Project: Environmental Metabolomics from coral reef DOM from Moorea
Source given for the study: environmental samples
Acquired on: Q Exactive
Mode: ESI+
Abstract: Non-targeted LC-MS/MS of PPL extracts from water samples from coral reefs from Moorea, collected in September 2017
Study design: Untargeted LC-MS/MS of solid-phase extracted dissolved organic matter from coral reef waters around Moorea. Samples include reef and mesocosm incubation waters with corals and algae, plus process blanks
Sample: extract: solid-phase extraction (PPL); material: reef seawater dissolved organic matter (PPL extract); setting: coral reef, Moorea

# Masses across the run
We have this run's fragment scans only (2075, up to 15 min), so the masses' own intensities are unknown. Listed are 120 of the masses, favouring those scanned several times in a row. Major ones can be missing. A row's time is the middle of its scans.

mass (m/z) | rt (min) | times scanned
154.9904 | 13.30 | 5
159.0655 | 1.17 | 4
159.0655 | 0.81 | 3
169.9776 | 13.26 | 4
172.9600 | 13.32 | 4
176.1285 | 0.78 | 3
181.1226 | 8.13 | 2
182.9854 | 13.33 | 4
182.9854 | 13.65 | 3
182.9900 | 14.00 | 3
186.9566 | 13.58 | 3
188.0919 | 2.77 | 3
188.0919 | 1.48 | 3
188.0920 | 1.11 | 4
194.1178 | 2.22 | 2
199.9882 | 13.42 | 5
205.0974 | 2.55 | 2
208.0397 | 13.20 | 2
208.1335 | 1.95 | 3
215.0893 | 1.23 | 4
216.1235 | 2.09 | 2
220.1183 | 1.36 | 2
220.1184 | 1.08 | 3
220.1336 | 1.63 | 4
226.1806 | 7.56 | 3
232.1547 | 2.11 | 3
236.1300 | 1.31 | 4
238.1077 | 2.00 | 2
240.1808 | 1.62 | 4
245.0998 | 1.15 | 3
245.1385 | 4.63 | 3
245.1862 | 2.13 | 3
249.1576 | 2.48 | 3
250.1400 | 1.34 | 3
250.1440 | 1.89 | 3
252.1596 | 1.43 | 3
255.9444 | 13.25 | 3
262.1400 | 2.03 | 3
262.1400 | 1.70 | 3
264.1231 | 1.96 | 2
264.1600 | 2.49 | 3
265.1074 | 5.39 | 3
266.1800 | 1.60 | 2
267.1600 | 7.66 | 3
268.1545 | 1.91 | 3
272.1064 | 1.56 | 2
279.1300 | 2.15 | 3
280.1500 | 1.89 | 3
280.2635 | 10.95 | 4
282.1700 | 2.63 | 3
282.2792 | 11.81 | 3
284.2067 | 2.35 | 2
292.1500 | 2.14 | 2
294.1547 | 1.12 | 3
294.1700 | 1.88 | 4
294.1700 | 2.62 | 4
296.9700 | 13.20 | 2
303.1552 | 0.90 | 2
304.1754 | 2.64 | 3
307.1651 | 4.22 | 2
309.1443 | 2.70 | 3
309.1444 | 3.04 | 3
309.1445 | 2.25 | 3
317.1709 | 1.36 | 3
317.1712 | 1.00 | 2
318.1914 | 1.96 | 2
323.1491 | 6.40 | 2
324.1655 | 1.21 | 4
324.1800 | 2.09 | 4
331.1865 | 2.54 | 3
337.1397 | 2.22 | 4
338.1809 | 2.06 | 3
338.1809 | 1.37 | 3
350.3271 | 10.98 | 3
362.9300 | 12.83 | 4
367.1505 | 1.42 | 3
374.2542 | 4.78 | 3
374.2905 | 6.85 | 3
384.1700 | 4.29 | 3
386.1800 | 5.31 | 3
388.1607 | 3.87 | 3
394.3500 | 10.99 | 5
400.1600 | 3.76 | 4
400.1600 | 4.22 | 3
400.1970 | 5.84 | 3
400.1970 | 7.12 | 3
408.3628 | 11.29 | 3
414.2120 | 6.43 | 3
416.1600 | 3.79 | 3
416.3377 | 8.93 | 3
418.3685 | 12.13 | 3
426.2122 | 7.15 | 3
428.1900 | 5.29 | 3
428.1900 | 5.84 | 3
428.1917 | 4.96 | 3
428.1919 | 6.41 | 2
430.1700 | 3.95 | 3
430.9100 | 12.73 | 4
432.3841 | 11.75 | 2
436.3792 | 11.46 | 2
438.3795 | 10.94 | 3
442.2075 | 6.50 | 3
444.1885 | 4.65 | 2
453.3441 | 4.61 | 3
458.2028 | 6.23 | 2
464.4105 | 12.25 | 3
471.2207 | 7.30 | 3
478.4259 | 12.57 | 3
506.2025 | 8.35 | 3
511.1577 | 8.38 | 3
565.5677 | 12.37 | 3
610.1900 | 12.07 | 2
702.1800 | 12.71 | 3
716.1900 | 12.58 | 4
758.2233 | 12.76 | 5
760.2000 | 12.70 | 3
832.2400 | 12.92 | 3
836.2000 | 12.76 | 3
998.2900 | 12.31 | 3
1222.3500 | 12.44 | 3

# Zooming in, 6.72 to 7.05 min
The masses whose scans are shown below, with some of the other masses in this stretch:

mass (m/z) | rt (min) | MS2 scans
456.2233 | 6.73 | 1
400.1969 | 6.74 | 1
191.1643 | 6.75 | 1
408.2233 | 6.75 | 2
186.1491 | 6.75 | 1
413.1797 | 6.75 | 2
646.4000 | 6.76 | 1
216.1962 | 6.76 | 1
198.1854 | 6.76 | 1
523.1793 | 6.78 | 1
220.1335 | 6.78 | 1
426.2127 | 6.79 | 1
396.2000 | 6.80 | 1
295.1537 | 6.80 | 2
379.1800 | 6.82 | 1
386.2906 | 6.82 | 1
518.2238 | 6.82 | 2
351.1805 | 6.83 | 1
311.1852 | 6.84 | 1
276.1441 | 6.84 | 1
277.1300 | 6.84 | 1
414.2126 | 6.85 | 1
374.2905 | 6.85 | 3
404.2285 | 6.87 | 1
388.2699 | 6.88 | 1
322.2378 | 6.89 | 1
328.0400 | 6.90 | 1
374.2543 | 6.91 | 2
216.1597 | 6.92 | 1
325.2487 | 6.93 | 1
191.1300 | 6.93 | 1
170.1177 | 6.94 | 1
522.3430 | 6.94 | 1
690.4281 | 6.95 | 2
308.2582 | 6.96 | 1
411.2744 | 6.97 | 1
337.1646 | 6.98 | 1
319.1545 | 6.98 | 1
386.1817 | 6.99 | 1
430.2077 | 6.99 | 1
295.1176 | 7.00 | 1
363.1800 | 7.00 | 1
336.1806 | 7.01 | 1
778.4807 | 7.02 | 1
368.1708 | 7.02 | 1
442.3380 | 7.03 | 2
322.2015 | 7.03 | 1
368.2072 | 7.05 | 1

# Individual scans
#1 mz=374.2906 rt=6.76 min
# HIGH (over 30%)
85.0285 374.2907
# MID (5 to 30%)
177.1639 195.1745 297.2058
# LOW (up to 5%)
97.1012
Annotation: [M+H]+ of CAR 13:0;O, C20H39NO5 (rule-based lipid annotation). Only the carbons, unsaturation and extra oxygens of the chain are known.
Fragment ions: 374.2907 C20H40NO5+ precursor; 297.2058 C17H29O4+; 195.1745 C13H23O+; 177.1639 C13H21+; 97.1012 C7H13+; 85.0285 C4H5O2+

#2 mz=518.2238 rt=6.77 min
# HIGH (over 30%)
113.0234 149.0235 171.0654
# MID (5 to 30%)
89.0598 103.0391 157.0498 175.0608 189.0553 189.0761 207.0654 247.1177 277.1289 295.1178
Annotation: Likely formula C23H32O12 ([M+NH4]+, ion C23H36NO12+).
Fragment ions: 295.1178 C15H19O6+; 277.1289 C12H21O7+; 247.1177 C11H19O6+; 207.0654 C11H11O4+; 189.0761 C8H13O5+; 189.0553 C11H9O3+; 175.0608 C7H11O5+; 171.0654 C8H11O4+; 157.0498 C7H9O4+; 149.0235 C8H5O3+; 113.0234 C5H5O3+; 103.0391 C4H7O3+; 89.0598 C4H9O2+

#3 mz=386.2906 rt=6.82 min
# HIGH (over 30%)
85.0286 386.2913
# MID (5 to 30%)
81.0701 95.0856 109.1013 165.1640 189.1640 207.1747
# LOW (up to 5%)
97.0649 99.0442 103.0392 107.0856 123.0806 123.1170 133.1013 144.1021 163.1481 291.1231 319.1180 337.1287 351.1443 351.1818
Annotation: CAR 14:1;O, C21H39NO5, [M+H]+; acylcarnitine by its class-specific fragments.
Fragment ions: 386.2913 C21H40NO5+ precursor; 207.1747 C14H23O+; 189.1640 C14H21+; 165.1640 C12H21+; 163.1481 C12H19+; 144.1021 C7H14NO2+; 133.1013 C10H13+; 123.1170 C9H15+; 123.0806 C8H11O+; 109.1013 C8H13+; 107.0856 C8H11+; 103.0392 C4H7O3+; 99.0442 C5H7O2+; 97.0649 C6H9O+; 95.0856 C7H11+; 85.0286 C4H5O2+; 81.0701 C6H9+

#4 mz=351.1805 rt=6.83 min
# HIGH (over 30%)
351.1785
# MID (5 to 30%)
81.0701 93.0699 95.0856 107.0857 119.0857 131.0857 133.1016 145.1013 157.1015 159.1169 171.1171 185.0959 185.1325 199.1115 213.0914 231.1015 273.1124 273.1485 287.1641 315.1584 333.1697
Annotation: The ion is C19H27O6+.
Fragment ions: 351.1785 C19H27O6+ precursor; 333.1697 C19H25O5+; 315.1584 C19H23O4+; 287.1641 C18H23O3+; 273.1485 C17H21O3+; 273.1124 C16H17O4+; 231.1015 C14H15O3+; 199.1115 C14H15O+; 185.1325 C14H17+; 185.0959 C13H13O+; 171.1171 C13H15+; 159.1169 C12H15+; 157.1015 C12H13+; 145.1013 C11H13+; 133.1016 C10H13+; 131.0857 C10H11+; 119.0857 C9H11+; 107.0857 C8H11+; 95.0856 C7H11+; 93.0699 C7H9+; 81.0701 C6H9+

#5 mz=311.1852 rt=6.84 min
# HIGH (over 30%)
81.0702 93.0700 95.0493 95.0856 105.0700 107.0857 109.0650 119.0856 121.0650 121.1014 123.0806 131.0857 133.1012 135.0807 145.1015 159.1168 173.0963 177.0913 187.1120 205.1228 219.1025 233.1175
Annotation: Ion formula probably C17H27O5+. May be an in-source fragment.
Fragment ions: 233.1175 C14H17O3+; 205.1228 C13H17O2+; 177.0913 C11H13O2+; 159.1168 C12H15+; 145.1015 C11H13+; 135.0807 C9H11O+; 133.1012 C10H13+; 131.0857 C10H11+; 123.0806 C8H11O+; 121.1014 C9H13+; 121.0650 C8H9O+; 119.0856 C9H11+; 109.0650 C7H9O+; 107.0857 C8H11+; 105.0700 C8H9+; 95.0856 C7H11+; 95.0493 C6H7O+; 93.0700 C7H9+; 81.0702 C6H9+

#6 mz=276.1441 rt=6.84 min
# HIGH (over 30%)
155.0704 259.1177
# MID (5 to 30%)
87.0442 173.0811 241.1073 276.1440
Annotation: The ion is C12H22NO6+.
Fragment ions: 276.1440 C12H22NO6+ precursor; 259.1177 C12H19O6+; 241.1073 C12H17O5+; 173.0811 C8H13O4+; 155.0704 C8H11O3+; 87.0442 C4H7O2+

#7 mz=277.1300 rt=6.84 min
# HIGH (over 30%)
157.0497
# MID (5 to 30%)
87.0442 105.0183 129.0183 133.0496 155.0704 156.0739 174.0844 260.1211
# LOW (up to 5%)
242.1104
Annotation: [M+H]+ of C12H20O7; a weak lead is Triethyl citrate, CCOC(=O)CC(O)(CC(=O)OCC)C(=O)OCC or something close to it.
Possible structures for C12H20O7 [M+H]+ (probability): Triethyl citrate, CCOC(=O)CC(O)(CC(=O)OCC)C(=O)OCC 0.20; something else 0.80
Fragment ions: 157.0497 C7H9O4+; 155.0704 C8H11O3+; 133.0496 C5H9O4+; 129.0183 C5H5O4+; 105.0183 C3H5O4+; 87.0442 C4H7O2+

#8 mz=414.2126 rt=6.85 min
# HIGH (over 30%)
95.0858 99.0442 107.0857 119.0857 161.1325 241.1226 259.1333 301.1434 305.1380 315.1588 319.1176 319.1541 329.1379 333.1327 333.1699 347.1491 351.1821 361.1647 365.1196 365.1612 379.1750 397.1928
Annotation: Likely formula C20H28O8 ([M+NH4]+, ion C20H32NO8+).
Fragment ions: 379.1750 C20H27O7+; 361.1647 C20H25O6+; 347.1491 C19H23O6+; 333.1699 C19H25O5+; 333.1327 C18H21O6+; 329.1379 C19H21O5+; 319.1541 C18H23O5+; 319.1176 C17H19O6+; 315.1588 C19H23O4+; 305.1380 C17H21O5+; 301.1434 C18H21O4+; 161.1325 C12H17+; 119.0857 C9H11+; 107.0857 C8H11+; 99.0442 C5H7O2+; 95.0858 C7H11+

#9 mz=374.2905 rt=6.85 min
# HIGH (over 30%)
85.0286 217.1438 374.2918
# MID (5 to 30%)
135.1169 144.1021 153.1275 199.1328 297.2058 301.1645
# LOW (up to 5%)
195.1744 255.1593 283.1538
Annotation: acylcarnitine; CAR 13:0;O; C20H39NO5; [M+H]+.
Fragment ions: 374.2918 C20H40NO5+ precursor; 297.2058 C17H29O4+; 217.1438 C11H21O4+; 199.1328 C11H19O3+; 195.1744 C13H23O+; 153.1275 C10H17O+; 144.1021 C7H14NO2+; 135.1169 C10H15+; 85.0286 C4H5O2+

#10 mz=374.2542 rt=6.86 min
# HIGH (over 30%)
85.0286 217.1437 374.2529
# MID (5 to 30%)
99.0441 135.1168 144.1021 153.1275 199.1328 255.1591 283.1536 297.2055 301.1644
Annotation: CAR 12:1;O2, C19H35NO6, [M+H]+; acylcarnitine by its class-specific fragments.
Fragment ions: 374.2529 C19H36NO6+ precursor; 301.1644 C15H25O6+; 297.2055 C17H29O4+; 255.1591 C14H23O4+; 217.1437 C11H21O4+; 199.1328 C11H19O3+; 153.1275 C10H17O+; 144.1021 C7H14NO2+; 135.1168 C10H15+; 99.0441 C5H7O2+; 85.0286 C4H5O2+

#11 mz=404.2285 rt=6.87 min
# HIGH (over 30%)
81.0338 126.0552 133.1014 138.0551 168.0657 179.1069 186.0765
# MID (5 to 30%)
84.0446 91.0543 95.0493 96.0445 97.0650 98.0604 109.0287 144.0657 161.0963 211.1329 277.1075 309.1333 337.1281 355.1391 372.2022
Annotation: Ion formula probably C19H34NO8+.
Fragment ions: 372.2022 C18H30NO7+; 309.1333 C16H21O6+; 211.1329 C12H19O3+; 186.0765 C8H12NO4+; 179.1069 C11H15O2+; 168.0657 C8H10NO3+; 161.0963 C11H13O+; 144.0657 C6H10NO3+; 138.0551 C7H8NO2+; 133.1014 C10H13+; 126.0552 C6H8NO2+; 109.0287 C6H5O2+; 98.0604 C5H8NO+; 97.0650 C6H9O+; 96.0445 C5H6NO+; 95.0493 C6H7O+; 91.0543 C7H7+; 84.0446 C4H6NO+; 81.0338 C5H5O+

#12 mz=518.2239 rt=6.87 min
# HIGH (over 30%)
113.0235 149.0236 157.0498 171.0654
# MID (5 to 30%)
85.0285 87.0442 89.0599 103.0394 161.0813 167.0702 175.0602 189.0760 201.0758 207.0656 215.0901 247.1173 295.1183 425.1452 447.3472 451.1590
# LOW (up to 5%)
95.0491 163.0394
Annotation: Likely formula C23H32O12 ([M+NH4]+, ion C23H36NO12+).
Fragment ions: 451.1590 C22H27O10+; 425.1452 C20H25O10+; 295.1183 C15H19O6+; 247.1173 C11H19O6+; 207.0656 C11H11O4+; 201.0758 C9H13O5+; 189.0760 C8H13O5+; 175.0602 C7H11O5+; 171.0654 C8H11O4+; 167.0702 C9H11O3+; 163.0394 C9H7O3+; 161.0813 C7H13O4+; 157.0498 C7H9O4+; 149.0236 C8H5O3+; 113.0235 C5H5O3+; 103.0394 C4H7O3+; 95.0491 C6H7O+; 89.0599 C4H9O2+; 87.0442 C4H7O2+; 85.0285 C4H5O2+

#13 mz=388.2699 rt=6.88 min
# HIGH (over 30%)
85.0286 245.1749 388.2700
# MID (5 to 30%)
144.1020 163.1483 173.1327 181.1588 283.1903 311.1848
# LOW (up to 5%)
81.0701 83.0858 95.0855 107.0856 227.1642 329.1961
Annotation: acylcarnitine; CAR 13:1;O2; C20H37NO6; [M+H]+.
Fragment ions: 388.2700 C20H38NO6+ precursor; 329.1961 C17H29O6+; 311.1848 C17H27O5+; 283.1903 C16H27O4+; 245.1749 C13H25O4+; 227.1642 C13H23O3+; 181.1588 C12H21O+; 173.1327 C13H17+; 163.1483 C12H19+; 144.1020 C7H14NO2+; 107.0856 C8H11+; 95.0855 C7H11+; 85.0286 C4H5O2+; 83.0858 C6H11+; 81.0701 C6H9+

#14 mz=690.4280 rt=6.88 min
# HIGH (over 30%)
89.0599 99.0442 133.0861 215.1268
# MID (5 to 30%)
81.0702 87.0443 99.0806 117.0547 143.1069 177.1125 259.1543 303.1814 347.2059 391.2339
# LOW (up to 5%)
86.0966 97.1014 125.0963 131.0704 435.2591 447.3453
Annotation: Likely formula C31H60O15 ([M+NH4]+, ion C31H64NO15+).
Possible structures for C31H60O15 [M+NH4]+ (probability): C#CCOCCOCCOCCOCCOCCOCCOCCOCCOCCOCCOCCOCCOCCOCCO 0.19; C=CC(=O)OCCOCCOCCOCCOCCOCCOCCOCCOCCOCCOCCOCCOCCOCC 0.06; something else 0.75
Fragment ions: 347.2059 C17H31O7+; 303.1814 C15H27O6+; 259.1543 C13H23O5+; 177.1125 C8H17O4+; 143.1069 C8H15O2+; 133.0861 C6H13O3+; 131.0704 C6H11O3+; 125.0963 C8H13O+; 117.0547 C5H9O3+; 99.0806 C6H11O+; 99.0442 C5H7O2+; 97.1014 C7H13+; 89.0599 C4H9O2+; 87.0443 C4H7O2+; 81.0702 C6H9+

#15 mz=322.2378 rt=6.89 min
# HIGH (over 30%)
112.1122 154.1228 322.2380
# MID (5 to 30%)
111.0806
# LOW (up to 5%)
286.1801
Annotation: The ion is C19H32NO3+.
Fragment ions: 322.2380 C19H32NO3+ precursor; 154.1228 C9H16NO+; 112.1122 C7H14N+; 111.0806 C7H11O+

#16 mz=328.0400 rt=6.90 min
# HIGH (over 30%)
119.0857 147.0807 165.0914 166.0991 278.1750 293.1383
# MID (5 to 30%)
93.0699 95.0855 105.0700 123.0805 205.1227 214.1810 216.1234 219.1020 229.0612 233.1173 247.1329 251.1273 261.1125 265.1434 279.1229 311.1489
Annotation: Low-mass fragments fit 123.0805 C8H11O+, 119.0857 C9H11+, 105.0700 C8H9+, 95.0855 C7H11+, 93.0699 C7H9+.

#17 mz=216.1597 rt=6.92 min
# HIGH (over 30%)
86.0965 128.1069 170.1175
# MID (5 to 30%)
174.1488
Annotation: Ethyl 3-(N-butylacetamido)propionate, CCCCN(CCC(=O)OCC)C(C)=O; C11H21NO3, [M+H]+. No standard was run. Likely class: Carboxylic acids and derivatives.
Possible structures for C11H21NO3 [M+H]+ (probability): Ethyl 3-(N-butylacetamido)propionate, CCCCN(CCC(=O)OCC)C(C)=O 0.96; something else 0.04
Fragment ions: 174.1488 C9H20NO2+; 170.1175 C9H16NO2+; 128.1069 C7H14NO+ (*CN(CCCC)C(C)=O); 86.0965 C5H12N+

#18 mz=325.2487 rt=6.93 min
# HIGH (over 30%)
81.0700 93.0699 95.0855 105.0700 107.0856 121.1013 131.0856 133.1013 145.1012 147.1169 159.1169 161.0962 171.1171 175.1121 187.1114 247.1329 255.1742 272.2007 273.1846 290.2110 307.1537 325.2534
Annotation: Likely formula C18H32N2O3 ([M+H]+, ion C18H33N2O3+). This scan alone may not settle the call.
Fragment ions: 290.2110 C18H28NO2+; 272.2007 C18H26NO+; 175.1121 C12H15O+; 171.1171 C13H15+; 161.0962 C11H13O+; 159.1169 C12H15+; 147.1169 C11H15+; 145.1012 C11H13+; 133.1013 C10H13+; 131.0856 C10H11+; 121.1013 C9H13+; 107.0856 C8H11+; 105.0700 C8H9+; 95.0855 C7H11+; 93.0699 C7H9+; 81.0700 C6H9+

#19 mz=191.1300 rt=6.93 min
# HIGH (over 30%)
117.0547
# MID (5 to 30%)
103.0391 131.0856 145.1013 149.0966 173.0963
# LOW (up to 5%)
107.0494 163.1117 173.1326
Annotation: Low-mass fragments fit 149.0966 C10H13O+, 145.1013 C11H13+, 131.0856 C10H11+.

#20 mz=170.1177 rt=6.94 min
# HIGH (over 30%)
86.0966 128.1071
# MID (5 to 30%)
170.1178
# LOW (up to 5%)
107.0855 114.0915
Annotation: The ion is C9H16NO2+. May be an in-source fragment.
Fragment ions: 170.1178 C9H16NO2+ precursor; 128.1071 C7H14NO+; 114.0915 C6H12NO+; 107.0855 C8H11+; 86.0966 C5H12N+

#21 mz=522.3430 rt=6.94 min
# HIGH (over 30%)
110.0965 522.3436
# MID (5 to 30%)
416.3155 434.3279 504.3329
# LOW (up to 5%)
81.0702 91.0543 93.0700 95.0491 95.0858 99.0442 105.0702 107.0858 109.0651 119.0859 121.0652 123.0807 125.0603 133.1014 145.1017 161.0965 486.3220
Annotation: The ion is C29H48NO7+.
Fragment ions: 522.3436 C29H48NO7+ precursor; 504.3329 C29H46NO6+; 486.3220 C29H44NO5+; 434.3279 C26H44NO4+; 416.3155 C26H42NO3+; 161.0965 C11H13O+; 145.1017 C11H13+; 133.1014 C10H13+; 125.0603 C7H9O2+; 123.0807 C8H11O+; 121.0652 C8H9O+; 119.0859 C9H11+; 110.0965 C7H12N+; 109.0651 C7H9O+; 107.0858 C8H11+; 105.0702 C8H9+; 99.0442 C5H7O2+; 95.0858 C7H11+; 95.0491 C6H7O+; 93.0700 C7H9+; 91.0543 C7H7+; 81.0702 C6H9+

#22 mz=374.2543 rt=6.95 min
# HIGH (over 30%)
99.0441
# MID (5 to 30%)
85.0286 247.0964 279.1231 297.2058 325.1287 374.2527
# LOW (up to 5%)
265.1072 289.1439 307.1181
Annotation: The ion is C19H36NO6+. This scan alone may not settle the call.
Fragment ions: 374.2527 C19H36NO6+ precursor; 297.2058 C17H29O4+; 99.0441 C5H7O2+; 85.0286 C4H5O2+

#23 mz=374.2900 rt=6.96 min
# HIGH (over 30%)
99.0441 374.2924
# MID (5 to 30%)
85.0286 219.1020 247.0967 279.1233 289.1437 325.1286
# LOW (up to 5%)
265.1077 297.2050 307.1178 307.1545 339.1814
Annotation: The ion is C20H40NO5+.
Fragment ions: 374.2924 C20H40NO5+ precursor; 99.0441 C5H7O2+; 85.0286 C4H5O2+

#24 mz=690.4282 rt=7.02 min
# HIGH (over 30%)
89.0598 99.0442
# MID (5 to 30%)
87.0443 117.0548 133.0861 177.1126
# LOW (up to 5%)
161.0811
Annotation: Likely formula C31H60O15 ([M+NH4]+, ion C31H64NO15+).
Possible structures for C31H60O15 [M+NH4]+ (probability): C#CCOCCOCCOCCOCCOCCOCCOCCOCCOCCOCCOCCOCCOCCOCCO 0.19; C=CC(=O)OCCOCCOCCOCCOCCOCCOCCOCCOCCOCCOCCOCCOCCOCC 0.06; something else 0.75
Fragment ions: 177.1126 C8H17O4+; 161.0811 C7H13O4+; 133.0861 C6H13O3+; 117.0548 C5H9O3+; 99.0442 C5H7O2+; 89.0598 C4H9O2+; 87.0443 C4H7O2+

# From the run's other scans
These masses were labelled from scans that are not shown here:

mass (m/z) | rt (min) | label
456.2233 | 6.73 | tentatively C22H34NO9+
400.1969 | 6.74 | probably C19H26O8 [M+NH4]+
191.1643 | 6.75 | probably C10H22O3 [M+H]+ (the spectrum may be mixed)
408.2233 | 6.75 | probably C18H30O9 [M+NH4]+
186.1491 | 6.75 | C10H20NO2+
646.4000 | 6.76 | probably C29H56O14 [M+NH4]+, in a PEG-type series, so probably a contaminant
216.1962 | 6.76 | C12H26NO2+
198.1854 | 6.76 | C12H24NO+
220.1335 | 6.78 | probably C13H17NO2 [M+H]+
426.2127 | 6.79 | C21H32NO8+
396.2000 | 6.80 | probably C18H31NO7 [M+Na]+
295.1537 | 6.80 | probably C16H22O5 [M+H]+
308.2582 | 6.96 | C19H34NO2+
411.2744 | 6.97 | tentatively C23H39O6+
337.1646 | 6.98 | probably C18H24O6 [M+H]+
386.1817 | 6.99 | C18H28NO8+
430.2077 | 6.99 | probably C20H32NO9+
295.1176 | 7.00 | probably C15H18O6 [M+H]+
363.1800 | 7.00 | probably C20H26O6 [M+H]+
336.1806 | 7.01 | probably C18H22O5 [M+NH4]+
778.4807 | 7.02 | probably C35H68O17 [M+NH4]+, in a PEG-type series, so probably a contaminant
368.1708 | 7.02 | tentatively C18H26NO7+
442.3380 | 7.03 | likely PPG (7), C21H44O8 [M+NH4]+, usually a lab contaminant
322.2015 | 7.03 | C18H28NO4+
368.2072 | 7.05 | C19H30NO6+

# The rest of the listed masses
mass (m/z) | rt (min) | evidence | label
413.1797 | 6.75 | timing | probably [M+Na]+ of the molecule that gives 408.2233 (C18H30O9)
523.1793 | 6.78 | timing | probably [M+Na]+ of the molecule that gives 518.2238 (C23H32O12)
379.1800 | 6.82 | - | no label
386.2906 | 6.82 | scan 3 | CAR 14:1;O, C21H39NO5 [M+H]+
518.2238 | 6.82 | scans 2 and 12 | probably C23H32O12 [M+NH4]+
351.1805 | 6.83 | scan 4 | C19H27O6+
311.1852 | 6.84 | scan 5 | tentatively C17H27O5+
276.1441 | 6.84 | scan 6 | C12H22NO6+
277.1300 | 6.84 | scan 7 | tentatively Triethyl citrate or an isomer, C12H20O7 [M+H]+, usually a lab contaminant
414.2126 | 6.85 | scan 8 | probably C20H28O8 [M+NH4]+
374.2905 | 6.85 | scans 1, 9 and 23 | CAR 13:0;O, C20H39NO5 [M+H]+
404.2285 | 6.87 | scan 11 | tentatively C19H34NO8+
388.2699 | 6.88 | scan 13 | CAR 13:1;O2, C20H37NO6 [M+H]+
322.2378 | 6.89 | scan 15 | C19H32NO3+
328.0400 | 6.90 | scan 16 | no label
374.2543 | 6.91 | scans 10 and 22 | CAR 12:1;O2, C19H35NO6 [M+H]+
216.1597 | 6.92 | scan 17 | Ethyl 3-(N-butylacetamido)propionate, C11H21NO3 [M+H]+
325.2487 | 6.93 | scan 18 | probably C18H32N2O3 [M+H]+
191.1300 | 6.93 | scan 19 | no label
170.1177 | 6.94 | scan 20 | C9H16NO2+
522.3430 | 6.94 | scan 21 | C29H48NO7+
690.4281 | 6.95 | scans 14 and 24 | probably C31H60O15 [M+NH4]+, in a PEG-type series, so probably a contaminant
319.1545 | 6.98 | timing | probably [M+H]+ of the molecule that gives 336.1806 (C18H22O5)

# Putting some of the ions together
- At 6.75 min, 2 masses probably come from one molecule, C18H30O9: 408.2233 [M+NH4]+ and 413.1797 [M+Na]+.
- At 6.82 min, 2 masses probably come from one molecule, C23H32O12: 518.2238 [M+NH4]+ and 523.1793 [M+Na]+.
- At 7.01 min, 2 masses probably come from one molecule, C18H22O5: 336.1806 [M+NH4]+ and 319.1545 [M+H]+.